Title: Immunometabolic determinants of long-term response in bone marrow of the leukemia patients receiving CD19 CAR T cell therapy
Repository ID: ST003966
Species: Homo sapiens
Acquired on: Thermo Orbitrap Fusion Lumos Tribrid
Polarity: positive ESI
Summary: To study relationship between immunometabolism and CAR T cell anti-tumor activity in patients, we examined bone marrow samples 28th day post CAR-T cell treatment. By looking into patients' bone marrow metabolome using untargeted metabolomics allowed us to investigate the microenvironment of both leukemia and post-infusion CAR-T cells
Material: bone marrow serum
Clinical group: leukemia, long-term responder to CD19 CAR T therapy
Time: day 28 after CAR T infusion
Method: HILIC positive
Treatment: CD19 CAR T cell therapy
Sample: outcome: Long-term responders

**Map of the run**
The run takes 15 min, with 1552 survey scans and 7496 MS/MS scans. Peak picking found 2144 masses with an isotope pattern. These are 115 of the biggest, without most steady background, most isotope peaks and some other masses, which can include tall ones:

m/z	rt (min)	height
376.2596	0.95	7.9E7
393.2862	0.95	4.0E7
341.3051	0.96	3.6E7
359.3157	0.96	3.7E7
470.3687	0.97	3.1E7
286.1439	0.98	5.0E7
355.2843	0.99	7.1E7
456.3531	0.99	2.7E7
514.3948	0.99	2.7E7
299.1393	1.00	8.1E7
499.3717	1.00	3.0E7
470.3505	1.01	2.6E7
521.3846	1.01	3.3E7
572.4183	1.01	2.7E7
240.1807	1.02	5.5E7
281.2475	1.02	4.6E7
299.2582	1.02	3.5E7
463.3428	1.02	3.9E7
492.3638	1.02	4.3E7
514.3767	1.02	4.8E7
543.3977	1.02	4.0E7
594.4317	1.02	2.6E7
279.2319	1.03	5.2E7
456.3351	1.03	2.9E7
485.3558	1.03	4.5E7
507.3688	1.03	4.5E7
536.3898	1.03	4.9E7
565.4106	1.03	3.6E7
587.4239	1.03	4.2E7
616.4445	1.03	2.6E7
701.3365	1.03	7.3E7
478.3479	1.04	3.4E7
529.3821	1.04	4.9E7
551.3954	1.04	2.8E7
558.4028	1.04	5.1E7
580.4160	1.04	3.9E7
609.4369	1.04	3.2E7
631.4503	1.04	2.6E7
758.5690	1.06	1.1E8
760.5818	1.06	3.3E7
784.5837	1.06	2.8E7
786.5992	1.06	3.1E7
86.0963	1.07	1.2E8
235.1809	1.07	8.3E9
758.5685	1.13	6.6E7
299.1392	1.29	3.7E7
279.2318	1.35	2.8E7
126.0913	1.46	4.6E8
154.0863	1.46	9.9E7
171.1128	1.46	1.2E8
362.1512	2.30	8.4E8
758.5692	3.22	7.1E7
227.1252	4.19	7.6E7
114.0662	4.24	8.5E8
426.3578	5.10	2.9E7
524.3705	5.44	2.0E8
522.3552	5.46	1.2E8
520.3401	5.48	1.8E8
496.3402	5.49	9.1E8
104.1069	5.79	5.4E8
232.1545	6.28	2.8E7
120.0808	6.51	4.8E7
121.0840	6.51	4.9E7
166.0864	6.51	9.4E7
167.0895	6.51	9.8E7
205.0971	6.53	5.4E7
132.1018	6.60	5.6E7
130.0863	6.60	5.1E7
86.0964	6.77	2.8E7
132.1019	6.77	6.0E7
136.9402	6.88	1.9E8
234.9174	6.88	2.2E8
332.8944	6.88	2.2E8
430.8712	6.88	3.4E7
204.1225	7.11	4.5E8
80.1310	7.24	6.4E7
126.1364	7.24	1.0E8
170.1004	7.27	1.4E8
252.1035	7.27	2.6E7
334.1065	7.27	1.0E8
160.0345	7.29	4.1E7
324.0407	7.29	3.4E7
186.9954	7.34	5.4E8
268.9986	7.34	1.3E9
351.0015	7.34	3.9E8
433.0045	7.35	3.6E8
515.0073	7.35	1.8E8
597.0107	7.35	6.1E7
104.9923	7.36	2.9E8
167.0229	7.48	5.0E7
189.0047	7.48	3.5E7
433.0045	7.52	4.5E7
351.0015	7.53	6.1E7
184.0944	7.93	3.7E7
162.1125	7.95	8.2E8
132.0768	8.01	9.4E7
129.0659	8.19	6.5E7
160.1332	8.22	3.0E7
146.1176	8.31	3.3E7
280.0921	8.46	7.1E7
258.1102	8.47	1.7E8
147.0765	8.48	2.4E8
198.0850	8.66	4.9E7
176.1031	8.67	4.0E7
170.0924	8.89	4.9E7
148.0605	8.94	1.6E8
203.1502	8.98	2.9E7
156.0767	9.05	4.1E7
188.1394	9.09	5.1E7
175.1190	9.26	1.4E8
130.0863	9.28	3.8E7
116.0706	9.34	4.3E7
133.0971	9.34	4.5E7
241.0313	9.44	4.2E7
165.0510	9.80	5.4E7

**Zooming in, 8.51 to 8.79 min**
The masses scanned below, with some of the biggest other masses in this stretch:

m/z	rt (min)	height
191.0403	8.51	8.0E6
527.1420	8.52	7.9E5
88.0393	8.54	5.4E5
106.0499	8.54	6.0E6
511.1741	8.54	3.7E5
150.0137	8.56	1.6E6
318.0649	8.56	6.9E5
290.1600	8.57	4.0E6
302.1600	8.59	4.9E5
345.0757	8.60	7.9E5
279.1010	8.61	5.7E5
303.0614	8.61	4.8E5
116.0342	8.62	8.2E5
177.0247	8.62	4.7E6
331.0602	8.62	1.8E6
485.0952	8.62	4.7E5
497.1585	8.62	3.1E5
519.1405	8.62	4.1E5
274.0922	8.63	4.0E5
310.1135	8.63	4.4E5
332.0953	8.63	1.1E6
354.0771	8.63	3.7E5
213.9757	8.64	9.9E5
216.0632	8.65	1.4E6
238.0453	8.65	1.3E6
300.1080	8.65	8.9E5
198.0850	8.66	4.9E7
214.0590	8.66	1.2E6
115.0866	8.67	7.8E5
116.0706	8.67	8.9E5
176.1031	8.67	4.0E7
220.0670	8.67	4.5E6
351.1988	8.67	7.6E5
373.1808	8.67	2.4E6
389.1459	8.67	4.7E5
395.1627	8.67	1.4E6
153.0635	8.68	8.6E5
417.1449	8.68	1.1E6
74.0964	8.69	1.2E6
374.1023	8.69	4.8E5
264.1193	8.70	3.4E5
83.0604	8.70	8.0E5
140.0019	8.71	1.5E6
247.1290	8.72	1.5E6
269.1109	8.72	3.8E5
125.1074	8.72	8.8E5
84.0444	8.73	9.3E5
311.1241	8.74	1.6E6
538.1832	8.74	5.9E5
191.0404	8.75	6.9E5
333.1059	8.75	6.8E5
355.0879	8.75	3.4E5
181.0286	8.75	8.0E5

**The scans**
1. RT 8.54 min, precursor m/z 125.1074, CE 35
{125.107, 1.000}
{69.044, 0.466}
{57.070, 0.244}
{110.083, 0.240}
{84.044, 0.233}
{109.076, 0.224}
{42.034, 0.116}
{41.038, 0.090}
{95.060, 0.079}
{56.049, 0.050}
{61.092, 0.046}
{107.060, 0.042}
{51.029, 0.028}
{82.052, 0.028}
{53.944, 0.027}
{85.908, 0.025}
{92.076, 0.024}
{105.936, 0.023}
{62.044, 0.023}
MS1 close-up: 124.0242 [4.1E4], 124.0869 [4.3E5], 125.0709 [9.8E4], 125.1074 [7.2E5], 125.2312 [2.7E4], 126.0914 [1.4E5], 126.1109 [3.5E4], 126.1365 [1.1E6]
Composition C7H13N2+; not identified further. Class: Azoles.
Assigned peaks:
125.107: C7H13N2+ precursor
109.076: C6H9N2+ loss of CH4
95.060: C5H7N2+ loss of C2H6
69.044: C3H5N2+ loss of C4H8
57.070: C4H9+ loss of C3H4N2
56.049: C3H6N+ loss of C4H7N
42.034: C2H4N+ loss of C5H9N
41.038: C3H5+ loss of C4H8N2

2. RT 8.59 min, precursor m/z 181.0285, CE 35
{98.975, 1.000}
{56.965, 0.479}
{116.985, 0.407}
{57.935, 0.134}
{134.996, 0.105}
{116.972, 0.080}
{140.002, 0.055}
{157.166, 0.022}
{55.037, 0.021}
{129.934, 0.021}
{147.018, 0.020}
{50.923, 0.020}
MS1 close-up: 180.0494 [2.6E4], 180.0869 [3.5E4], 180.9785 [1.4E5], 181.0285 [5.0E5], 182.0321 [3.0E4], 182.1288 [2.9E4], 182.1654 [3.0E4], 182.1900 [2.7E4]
Likely inorganic or metal-containing ion.

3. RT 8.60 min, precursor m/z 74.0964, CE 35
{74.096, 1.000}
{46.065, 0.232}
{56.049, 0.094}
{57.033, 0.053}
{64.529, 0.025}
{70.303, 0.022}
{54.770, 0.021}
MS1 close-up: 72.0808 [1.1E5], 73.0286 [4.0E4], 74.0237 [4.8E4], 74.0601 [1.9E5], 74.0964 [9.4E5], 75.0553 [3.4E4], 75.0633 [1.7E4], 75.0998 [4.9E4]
Composition C4H12N+; not identified further. Class: Organonitrogen compounds.
Assigned peaks:
74.096: C4H12N+ precursor
46.065: C2H8N+ loss of C2H4

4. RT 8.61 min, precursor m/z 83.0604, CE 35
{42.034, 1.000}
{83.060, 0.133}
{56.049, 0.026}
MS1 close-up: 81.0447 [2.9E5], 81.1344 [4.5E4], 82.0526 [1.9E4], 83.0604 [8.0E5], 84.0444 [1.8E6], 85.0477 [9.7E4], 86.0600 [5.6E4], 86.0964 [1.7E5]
Composition C4H7N2+; not identified further.
Assigned peaks:
83.060: C4H7N2+ precursor
42.034: C2H4N+ loss of C2H3N

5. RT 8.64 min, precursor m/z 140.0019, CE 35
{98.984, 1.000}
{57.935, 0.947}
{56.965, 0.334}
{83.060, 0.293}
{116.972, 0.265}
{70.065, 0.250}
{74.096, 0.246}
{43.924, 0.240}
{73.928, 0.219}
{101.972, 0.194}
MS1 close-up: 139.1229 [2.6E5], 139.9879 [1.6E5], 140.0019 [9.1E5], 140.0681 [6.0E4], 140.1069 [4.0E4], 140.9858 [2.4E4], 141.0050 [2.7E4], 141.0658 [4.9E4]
Likely inorganic or metal-containing ion.

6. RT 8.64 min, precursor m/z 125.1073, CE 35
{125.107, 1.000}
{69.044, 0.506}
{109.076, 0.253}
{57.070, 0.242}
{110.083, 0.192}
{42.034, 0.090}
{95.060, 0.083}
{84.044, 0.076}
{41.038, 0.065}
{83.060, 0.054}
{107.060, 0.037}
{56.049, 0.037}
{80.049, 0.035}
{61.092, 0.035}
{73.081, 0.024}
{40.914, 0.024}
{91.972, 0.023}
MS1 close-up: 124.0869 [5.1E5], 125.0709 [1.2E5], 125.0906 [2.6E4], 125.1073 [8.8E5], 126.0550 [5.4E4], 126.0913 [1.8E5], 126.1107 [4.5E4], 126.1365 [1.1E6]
Composition C7H13N2+; not identified further. Class: Azoles.
Assigned peaks:
125.107: C7H13N2+ precursor
109.076: C6H9N2+ loss of CH4
95.060: C5H7N2+ loss of C2H6
83.060: C4H7N2+ loss of C3H6
80.049: C5H6N+ loss of C2H7N
69.044: C3H5N2+ loss of C4H8
57.070: C4H9+ loss of C3H4N2
56.049: C3H6N+ loss of C4H7N
42.034: C2H4N+ loss of C5H9N
41.038: C3H5+ loss of C4H8N2

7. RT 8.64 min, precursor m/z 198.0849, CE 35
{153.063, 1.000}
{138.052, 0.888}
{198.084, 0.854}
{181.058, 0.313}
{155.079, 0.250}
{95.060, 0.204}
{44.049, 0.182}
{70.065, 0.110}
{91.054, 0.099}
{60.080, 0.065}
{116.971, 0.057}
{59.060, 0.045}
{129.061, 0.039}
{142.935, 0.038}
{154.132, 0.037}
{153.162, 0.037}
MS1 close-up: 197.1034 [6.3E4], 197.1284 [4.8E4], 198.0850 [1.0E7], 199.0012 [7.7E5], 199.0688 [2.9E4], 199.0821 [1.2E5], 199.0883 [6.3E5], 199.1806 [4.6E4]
Likely Citrulline, NC(=O)NCCCC(N)C(=O)O (C6H13N3O3, [M+Na]+). Class: Carboxylic acids and derivatives.
Assigned peaks:
198.084: C6H13N3NaO3+ precursor
181.058: C6H10N2NaO3+ loss of NH3
155.079: C5H12N2NaO2+ loss of HNCO
153.063: C5H10N2NaO2+ loss of CH3NO
138.052: C5H9NNaO2+ loss of CH4N2O
95.060: C5H7N2+
70.065: C4H8N+ loss of C2H5N2NaO3
60.080: C3H10N+ loss of C3H3N2NaO3
59.060: C2H7N2+ loss of C4H6NNaO3
44.049: C2H6N+ loss of C4H7N2NaO3
Ranked candidates for C6H13N3O3 [M+Na]+:
Citrulline, NC(=O)NCCCC(N)C(=O)O 0.85
none of these 0.15

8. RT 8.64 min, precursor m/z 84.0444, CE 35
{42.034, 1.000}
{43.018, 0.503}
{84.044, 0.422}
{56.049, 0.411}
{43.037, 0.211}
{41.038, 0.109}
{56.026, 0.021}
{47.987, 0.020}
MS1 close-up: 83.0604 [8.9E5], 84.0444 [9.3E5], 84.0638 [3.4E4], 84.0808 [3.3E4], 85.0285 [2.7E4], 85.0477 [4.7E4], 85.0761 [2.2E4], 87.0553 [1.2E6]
Composition C4H6NO+; not identified further. May be an in-source fragment.
Assigned peaks:
84.044: C4H6NO+ precursor
56.049: C3H6N+ loss of CO
43.018: C2H3O+ loss of C2H3N
42.034: C2H4N+ loss of C2H2O
41.038: C3H5+ loss of HNCO

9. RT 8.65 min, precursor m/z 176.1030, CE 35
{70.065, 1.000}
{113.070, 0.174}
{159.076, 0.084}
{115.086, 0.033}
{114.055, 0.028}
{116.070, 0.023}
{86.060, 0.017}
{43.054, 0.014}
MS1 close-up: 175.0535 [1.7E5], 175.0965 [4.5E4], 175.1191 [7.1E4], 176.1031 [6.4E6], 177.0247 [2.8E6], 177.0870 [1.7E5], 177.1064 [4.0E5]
Appears at about the same time as scan 7, and the two masses fit one molecule, C6H13N3O3, as [M+Na]+ there and [M+H]+ here. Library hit: Citrulline; C6H13N3O3; [M+H]+; NC(=O)NCCCC(N)C(=O)O. Compound class: Organic acids and derivatives > Carboxylic acids and derivatives.
Assigned peaks:
159.076: C6H11N2O3+ loss of NH3
116.070: C5H10NO2+ from *CCCC(N)C(=O)O
115.086: C5H11N2O+ loss of CH3NO2
114.055: C5H8NO2+ loss of CH6N2O
113.070: C5H9N2O+ loss of CH5NO2
86.060: C4H8NO+ loss of C2H6N2O2
70.065: C4H8N+ loss of C2H6N2O3
43.054: C3H7+ loss of C3H7N3O3

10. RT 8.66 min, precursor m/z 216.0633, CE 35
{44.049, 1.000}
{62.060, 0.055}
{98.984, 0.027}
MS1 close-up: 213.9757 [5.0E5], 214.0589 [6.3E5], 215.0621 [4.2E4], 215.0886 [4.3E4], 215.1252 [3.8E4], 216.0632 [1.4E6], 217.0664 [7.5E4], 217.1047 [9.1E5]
Likely glycerol-3-phosphoethanolamine, NCCOP(=O)(O)OCC(O)CO (C5H14NO6P, [M+H]+).
Assigned peaks:
62.060: C2H8NO+ loss of C3H7O5P
44.049: C2H6N+ loss of C3H9O6P
Ranked candidates for C5H14NO6P [M+H]+:
glycerol-3-phosphoethanolamine, NCCOP(=O)(O)OCC(O)CO 0.77
none of these 0.23

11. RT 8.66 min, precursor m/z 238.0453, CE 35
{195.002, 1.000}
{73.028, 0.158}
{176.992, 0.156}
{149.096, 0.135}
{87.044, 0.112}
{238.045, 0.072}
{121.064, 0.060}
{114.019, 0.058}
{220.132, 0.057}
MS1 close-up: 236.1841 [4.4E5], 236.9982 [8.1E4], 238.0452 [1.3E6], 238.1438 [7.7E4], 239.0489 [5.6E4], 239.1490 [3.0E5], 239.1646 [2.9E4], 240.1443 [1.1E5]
Comes out with scan 10, and the two masses fit one molecule, C5H14NO6P, as [M+H]+ there and [M+Na]+ here. Likely glycerol-3-phosphoethanolamine, NCCOP(=O)(O)OCC(O)CO (C5H14NO6P, [M+Na]+). Class: Glycerophospholipids.
Assigned peaks:
238.045: C5H14NNaO6P+ precursor
195.002: C3H9NaO6P+ loss of C2H5N
176.992: C3H7NaO5P+ loss of C2H7NO
87.044: C4H7O2+
73.028: C3H5O2+
Ranked candidates for C5H14NO6P [M+Na]+:
glycerol-3-phosphoethanolamine, NCCOP(=O)(O)OCC(O)CO 0.84
none of these 0.16

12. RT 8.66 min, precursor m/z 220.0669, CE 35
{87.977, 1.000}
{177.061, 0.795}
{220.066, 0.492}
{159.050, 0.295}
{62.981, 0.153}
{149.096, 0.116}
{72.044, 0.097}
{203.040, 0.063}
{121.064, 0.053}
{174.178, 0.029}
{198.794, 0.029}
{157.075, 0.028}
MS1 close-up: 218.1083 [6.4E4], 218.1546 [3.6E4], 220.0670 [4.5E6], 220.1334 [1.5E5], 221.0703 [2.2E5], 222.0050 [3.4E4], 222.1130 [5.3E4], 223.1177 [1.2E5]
Elutes with scan 7, and together they fit one molecule, C6H13N3O3, as [M+Na]+ there and [M+2Na-H]+ here. From this scan alone: Mass differences fit HNCO to 177.061.

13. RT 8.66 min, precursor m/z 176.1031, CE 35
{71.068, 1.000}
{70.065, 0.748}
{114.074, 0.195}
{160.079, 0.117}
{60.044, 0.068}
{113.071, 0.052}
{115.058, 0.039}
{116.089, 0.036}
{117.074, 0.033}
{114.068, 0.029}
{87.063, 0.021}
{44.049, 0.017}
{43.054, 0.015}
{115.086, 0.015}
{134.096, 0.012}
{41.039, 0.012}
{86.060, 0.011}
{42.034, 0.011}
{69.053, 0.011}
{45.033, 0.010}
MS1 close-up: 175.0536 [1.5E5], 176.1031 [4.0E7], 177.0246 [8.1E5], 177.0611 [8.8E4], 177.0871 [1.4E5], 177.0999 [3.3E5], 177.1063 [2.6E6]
Comes out with scan 7, and together they fit one molecule, C6H13N3O3, as [M+Na]+ there and [M+H]+ here. Likely Citrulline, NC(=O)NCCCC(N)C(=O)O (C6H13N3O3, [M+H]+). Much of the strong signal is not assigned to this ion.

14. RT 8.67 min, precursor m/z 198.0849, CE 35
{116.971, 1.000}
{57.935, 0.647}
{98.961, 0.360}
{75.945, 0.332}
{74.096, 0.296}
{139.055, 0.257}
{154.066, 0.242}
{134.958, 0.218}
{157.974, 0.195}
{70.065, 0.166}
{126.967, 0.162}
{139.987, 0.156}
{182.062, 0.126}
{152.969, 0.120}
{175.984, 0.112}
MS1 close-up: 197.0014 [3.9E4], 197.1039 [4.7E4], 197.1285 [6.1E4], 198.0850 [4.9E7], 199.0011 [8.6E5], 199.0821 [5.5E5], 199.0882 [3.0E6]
Composition C6H13N3NaO3+; not identified further. A better scan would help confirm this. Much of the strong signal is not assigned to this ion.

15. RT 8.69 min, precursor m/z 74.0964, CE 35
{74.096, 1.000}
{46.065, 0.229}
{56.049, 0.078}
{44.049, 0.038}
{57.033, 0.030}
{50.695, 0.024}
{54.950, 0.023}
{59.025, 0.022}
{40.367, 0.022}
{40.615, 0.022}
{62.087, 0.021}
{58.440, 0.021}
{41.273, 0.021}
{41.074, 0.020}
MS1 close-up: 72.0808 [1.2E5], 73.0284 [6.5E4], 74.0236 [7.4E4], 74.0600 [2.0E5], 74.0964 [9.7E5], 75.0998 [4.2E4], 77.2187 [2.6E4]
Composition C4H12N+; not identified further. Class: Organonitrogen compounds.
Assigned peaks:
74.096: C4H12N+ precursor
46.065: C2H8N+ loss of C2H4
44.049: C2H6N+ loss of C2H6

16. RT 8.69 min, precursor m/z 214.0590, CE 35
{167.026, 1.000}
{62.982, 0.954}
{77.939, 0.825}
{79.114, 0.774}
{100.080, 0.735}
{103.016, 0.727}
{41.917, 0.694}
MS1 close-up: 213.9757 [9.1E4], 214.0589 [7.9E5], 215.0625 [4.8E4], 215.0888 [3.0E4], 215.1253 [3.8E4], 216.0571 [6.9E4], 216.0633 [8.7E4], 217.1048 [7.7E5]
Appears at about the same time as scan 7, and together they fit one molecule, C6H13N3O3, as [M+Na]+ there and [M+K]+ here. The ion is then C6H13KN3O3+.

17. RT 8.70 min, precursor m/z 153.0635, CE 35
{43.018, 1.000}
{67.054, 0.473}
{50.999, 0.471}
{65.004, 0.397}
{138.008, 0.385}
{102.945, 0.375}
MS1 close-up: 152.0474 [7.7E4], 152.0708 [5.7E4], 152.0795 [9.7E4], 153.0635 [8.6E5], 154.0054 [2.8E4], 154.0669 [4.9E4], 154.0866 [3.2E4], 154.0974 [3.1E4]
Elutes with scan 7, whose fragments include this mass, so it may be a piece broken off in the ion source. Going by this scan only: Composition C5H10N2NaO2+; not identified further. May be an in-source fragment.

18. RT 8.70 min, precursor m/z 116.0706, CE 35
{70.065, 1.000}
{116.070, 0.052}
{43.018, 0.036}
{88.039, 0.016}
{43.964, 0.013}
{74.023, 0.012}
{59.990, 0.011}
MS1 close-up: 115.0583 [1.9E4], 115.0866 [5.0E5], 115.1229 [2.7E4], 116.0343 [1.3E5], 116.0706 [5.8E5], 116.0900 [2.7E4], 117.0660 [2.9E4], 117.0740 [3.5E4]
Likely Proline, O=C(O)C1CCCN1 (C5H9NO2, [M+H]+). Class: Carboxylic acids and derivatives.
Assigned peaks:
116.070: C5H10NO2+ precursor
70.065: C4H8N+ pyrrolinium (proline/pyrrolidine immonium)
Ranked candidates for C5H9NO2 [M+H]+:
Proline, O=C(O)C1CCCN1 0.89
none of these 0.11

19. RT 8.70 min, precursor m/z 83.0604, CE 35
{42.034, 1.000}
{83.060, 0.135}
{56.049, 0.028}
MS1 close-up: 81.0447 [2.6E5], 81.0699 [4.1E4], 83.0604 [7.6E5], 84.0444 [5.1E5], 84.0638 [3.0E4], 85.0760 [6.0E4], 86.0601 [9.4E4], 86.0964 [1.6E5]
Composition C4H7N2+; not identified further.
Assigned peaks:
83.060: C4H7N2+ precursor
42.034: C2H4N+ loss of C2H3N

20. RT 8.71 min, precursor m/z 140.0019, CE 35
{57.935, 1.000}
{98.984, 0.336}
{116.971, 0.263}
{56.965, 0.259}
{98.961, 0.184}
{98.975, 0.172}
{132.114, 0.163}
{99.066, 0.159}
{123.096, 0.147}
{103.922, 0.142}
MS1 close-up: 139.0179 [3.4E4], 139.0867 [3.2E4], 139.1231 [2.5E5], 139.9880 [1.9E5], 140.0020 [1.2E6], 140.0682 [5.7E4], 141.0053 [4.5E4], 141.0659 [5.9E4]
Likely inorganic or metal-containing ion.

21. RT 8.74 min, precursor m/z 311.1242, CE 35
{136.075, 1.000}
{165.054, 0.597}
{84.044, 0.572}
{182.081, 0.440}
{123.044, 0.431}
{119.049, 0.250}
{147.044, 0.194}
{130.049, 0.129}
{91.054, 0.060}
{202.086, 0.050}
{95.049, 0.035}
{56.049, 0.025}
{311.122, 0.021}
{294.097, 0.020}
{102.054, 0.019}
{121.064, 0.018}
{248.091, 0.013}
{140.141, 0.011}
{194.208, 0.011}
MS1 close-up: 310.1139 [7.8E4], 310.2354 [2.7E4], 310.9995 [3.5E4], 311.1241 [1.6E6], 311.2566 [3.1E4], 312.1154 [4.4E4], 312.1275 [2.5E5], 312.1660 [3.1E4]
[M+H]+ of Glutamyltyrosine (C14H18N2O6); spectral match. NC(CCC(=O)NC(Cc1ccc(O)cc1)C(=O)O)C(=O)O. Class: Organic acids and derivatives > Carboxylic acids and derivatives.
Assigned peaks:
311.122: C14H19N2O6+ precursor
248.091: C13H14NO4+ loss of CH5NO2
202.086: C12H12NO2+ loss of C2H7NO4
182.081: C9H12NO3+ from *NC(Cc1ccc(O)cc1)C(=O)O
165.054: C9H9O3+ from *C(Cc1ccc(O)cc1)C(=O)O
147.044: C9H7O2+ loss of C5H12N2O4
136.075: C8H10NO+ tyrosine immonium
130.049: C5H8NO3+ from *C(=O)CCC(N)C(=O)O
123.044: C7H7O2+ loss of C7H12N2O4
119.049: C8H7O+ loss of C6H12N2O5
95.049: C6H7O+ from *c1ccc(O)cc1
91.054: C7H7+ benzyl/tropylium
84.044: C4H6NO+

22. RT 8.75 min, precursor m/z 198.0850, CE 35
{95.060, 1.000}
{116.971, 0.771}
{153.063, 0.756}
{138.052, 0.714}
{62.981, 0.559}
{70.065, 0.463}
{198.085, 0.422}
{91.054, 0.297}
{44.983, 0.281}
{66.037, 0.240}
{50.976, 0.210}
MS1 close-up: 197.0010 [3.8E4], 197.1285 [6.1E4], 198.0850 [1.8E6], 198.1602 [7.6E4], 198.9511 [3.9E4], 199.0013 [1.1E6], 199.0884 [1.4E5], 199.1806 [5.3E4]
Likely Citrulline, NC(=O)NCCCC(N)C(=O)O (C6H13N3O3, [M+Na]+). Class: Carboxylic acids and derivatives.
Assigned peaks:
198.085: C6H13N3NaO3+ precursor
153.063: C5H10N2NaO2+ loss of CH3NO
138.052: C5H9NNaO2+ loss of CH4N2O
95.060: C5H7N2+
70.065: C4H8N+ loss of C2H5N2NaO3
Ranked candidates for C6H13N3O3 [M+Na]+:
Citrulline, NC(=O)NCCCC(N)C(=O)O 0.72
none of these 0.28

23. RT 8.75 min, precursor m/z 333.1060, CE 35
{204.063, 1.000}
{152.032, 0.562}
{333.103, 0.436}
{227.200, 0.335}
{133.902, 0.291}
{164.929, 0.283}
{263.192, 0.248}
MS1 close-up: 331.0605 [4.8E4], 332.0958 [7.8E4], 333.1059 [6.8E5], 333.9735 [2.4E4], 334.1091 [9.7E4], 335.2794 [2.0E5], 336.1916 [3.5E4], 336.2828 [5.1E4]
Appears at about the same time as scan 21, and the two masses fit one molecule, C14H18N2O6, as [M+H]+ there and [M+Na]+ here. [M+Na]+ of C14H18N2O6; a weak lead is Glutamyltyrosine, NC(CCC(=O)NC(Cc1ccc(O)cc1)C(=O)O)C(=O)O or something close to it.
Assigned peaks:
333.103: C14H18N2NaO6+ precursor
204.063: C9H11NNaO3+ loss of C5H7NO3
152.032: C5H7NNaO3+ loss of C9H11NO3
Ranked candidates for C14H18N2O6 [M+Na]+:
Glutamyltyrosine, NC(CCC(=O)NC(Cc1ccc(O)cc1)C(=O)O)C(=O)O 0.50
alpha-Glutamyl-Tyrosine, NC(CCC(=O)O)C(=O)NC(Cc1ccc(O)cc1)C(=O)O 0.07
none of these 0.43

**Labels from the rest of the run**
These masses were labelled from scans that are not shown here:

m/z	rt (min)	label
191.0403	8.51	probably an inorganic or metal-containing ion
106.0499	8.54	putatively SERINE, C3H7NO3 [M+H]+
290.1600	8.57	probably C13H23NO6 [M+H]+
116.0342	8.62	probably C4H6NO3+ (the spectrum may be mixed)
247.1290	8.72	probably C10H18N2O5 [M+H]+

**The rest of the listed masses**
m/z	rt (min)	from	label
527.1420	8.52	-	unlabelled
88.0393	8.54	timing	probably [M+H-H2O]+ of the molecule that gives 106.0499 (putatively SERINE)
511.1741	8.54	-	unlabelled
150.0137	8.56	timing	probably [M+2Na-H]+ of the molecule that gives 106.0499 (putatively SERINE)
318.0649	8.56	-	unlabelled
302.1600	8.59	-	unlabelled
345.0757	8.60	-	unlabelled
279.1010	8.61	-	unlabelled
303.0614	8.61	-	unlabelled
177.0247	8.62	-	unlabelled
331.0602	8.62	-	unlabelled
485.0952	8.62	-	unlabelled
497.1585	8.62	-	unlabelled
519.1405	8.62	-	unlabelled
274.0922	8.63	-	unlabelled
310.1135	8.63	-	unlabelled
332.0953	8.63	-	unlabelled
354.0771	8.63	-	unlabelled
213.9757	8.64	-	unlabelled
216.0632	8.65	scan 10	likely glycerol-3-phosphoethanolamine, C5H14NO6P [M+H]+
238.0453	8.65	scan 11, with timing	probably [M+Na]+ of the molecule that gives 216.0632 (likely glycerol-3-phosphoethanolamine)
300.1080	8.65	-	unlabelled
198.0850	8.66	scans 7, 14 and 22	likely Citrulline, C6H13N3O3 [M+Na]+
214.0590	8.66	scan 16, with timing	probably [M+K]+ of the molecule that gives 198.0850 (likely Citrulline)
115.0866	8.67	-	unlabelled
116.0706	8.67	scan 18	likely Proline, C5H9NO2 [M+H]+
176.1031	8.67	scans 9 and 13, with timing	probably [M+H]+ of the molecule that gives 198.0850 (likely Citrulline)
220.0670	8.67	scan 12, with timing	probably [M+2Na-H]+ of the molecule that gives 198.0850 (likely Citrulline)
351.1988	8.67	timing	probably [2M+H]+ of the molecule that gives 198.0850 (likely Citrulline)
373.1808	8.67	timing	probably [2M+Na]+ of the molecule that gives 198.0850 (likely Citrulline)
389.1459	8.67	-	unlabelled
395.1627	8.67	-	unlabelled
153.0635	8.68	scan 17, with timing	C5H10N2NaO2+, probably an in-source fragment of the molecule that gives 198.0850 (likely Citrulline)
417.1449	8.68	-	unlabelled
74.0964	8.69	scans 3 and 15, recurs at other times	C4H12N+ (perhaps background, or a peak's tail)
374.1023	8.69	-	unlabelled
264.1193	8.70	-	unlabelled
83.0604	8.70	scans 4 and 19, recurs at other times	C4H7N2+ (perhaps background, or a peak's tail)
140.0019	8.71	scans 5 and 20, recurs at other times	probably an inorganic or metal-containing ion (perhaps background, or a peak's tail)
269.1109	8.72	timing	probably [M+Na]+ of the molecule that gives 247.1290 (C10H18N2O5)
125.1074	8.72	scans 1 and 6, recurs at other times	C7H13N2+ (perhaps background, or a peak's tail)
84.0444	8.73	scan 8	C4H6NO+
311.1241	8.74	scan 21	putatively Glutamyltyrosine, C14H18N2O6 [M+H]+
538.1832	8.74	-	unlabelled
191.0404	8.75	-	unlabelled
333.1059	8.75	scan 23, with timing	probably [M+Na]+ of the molecule that gives 311.1241 (putatively Glutamyltyrosine)
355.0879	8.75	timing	probably [M+2Na-H]+ of the molecule that gives 311.1241 (putatively Glutamyltyrosine)
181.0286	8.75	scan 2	probably an inorganic or metal-containing ion

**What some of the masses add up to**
- At 8.54 min, 3 masses probably come from one molecule, putatively SERINE (C3H7NO3): 106.0499 [M+H]+, 88.0393 [M+H-H2O]+ and 150.0137 [M+2Na-H]+.
- At 8.65 min, 2 masses probably come from one molecule, likely glycerol-3-phosphoethanolamine (C5H14NO6P): 216.0632 [M+H]+ and 238.0453 [M+Na]+.
- At 8.66 min, 7 masses probably come from one molecule, likely Citrulline (C6H13N3O3): 198.0850 [M+Na]+, 176.1031 [M+H]+, 214.0590 [M+K]+, 220.0670 [M+2Na-H]+, 351.1988 [2M+H]+, 373.1808 [2M+Na]+ and 153.0635 fragment.
- At 8.72 min, 2 masses probably come from one molecule, C10H18N2O5: 247.1290 [M+H]+ and 269.1109 [M+Na]+.
- At 8.74 min, 3 masses probably come from one molecule, putatively Glutamyltyrosine (C14H18N2O6): 311.1241 [M+H]+, 333.1059 [M+Na]+ and 355.0879 [M+2Na-H]+.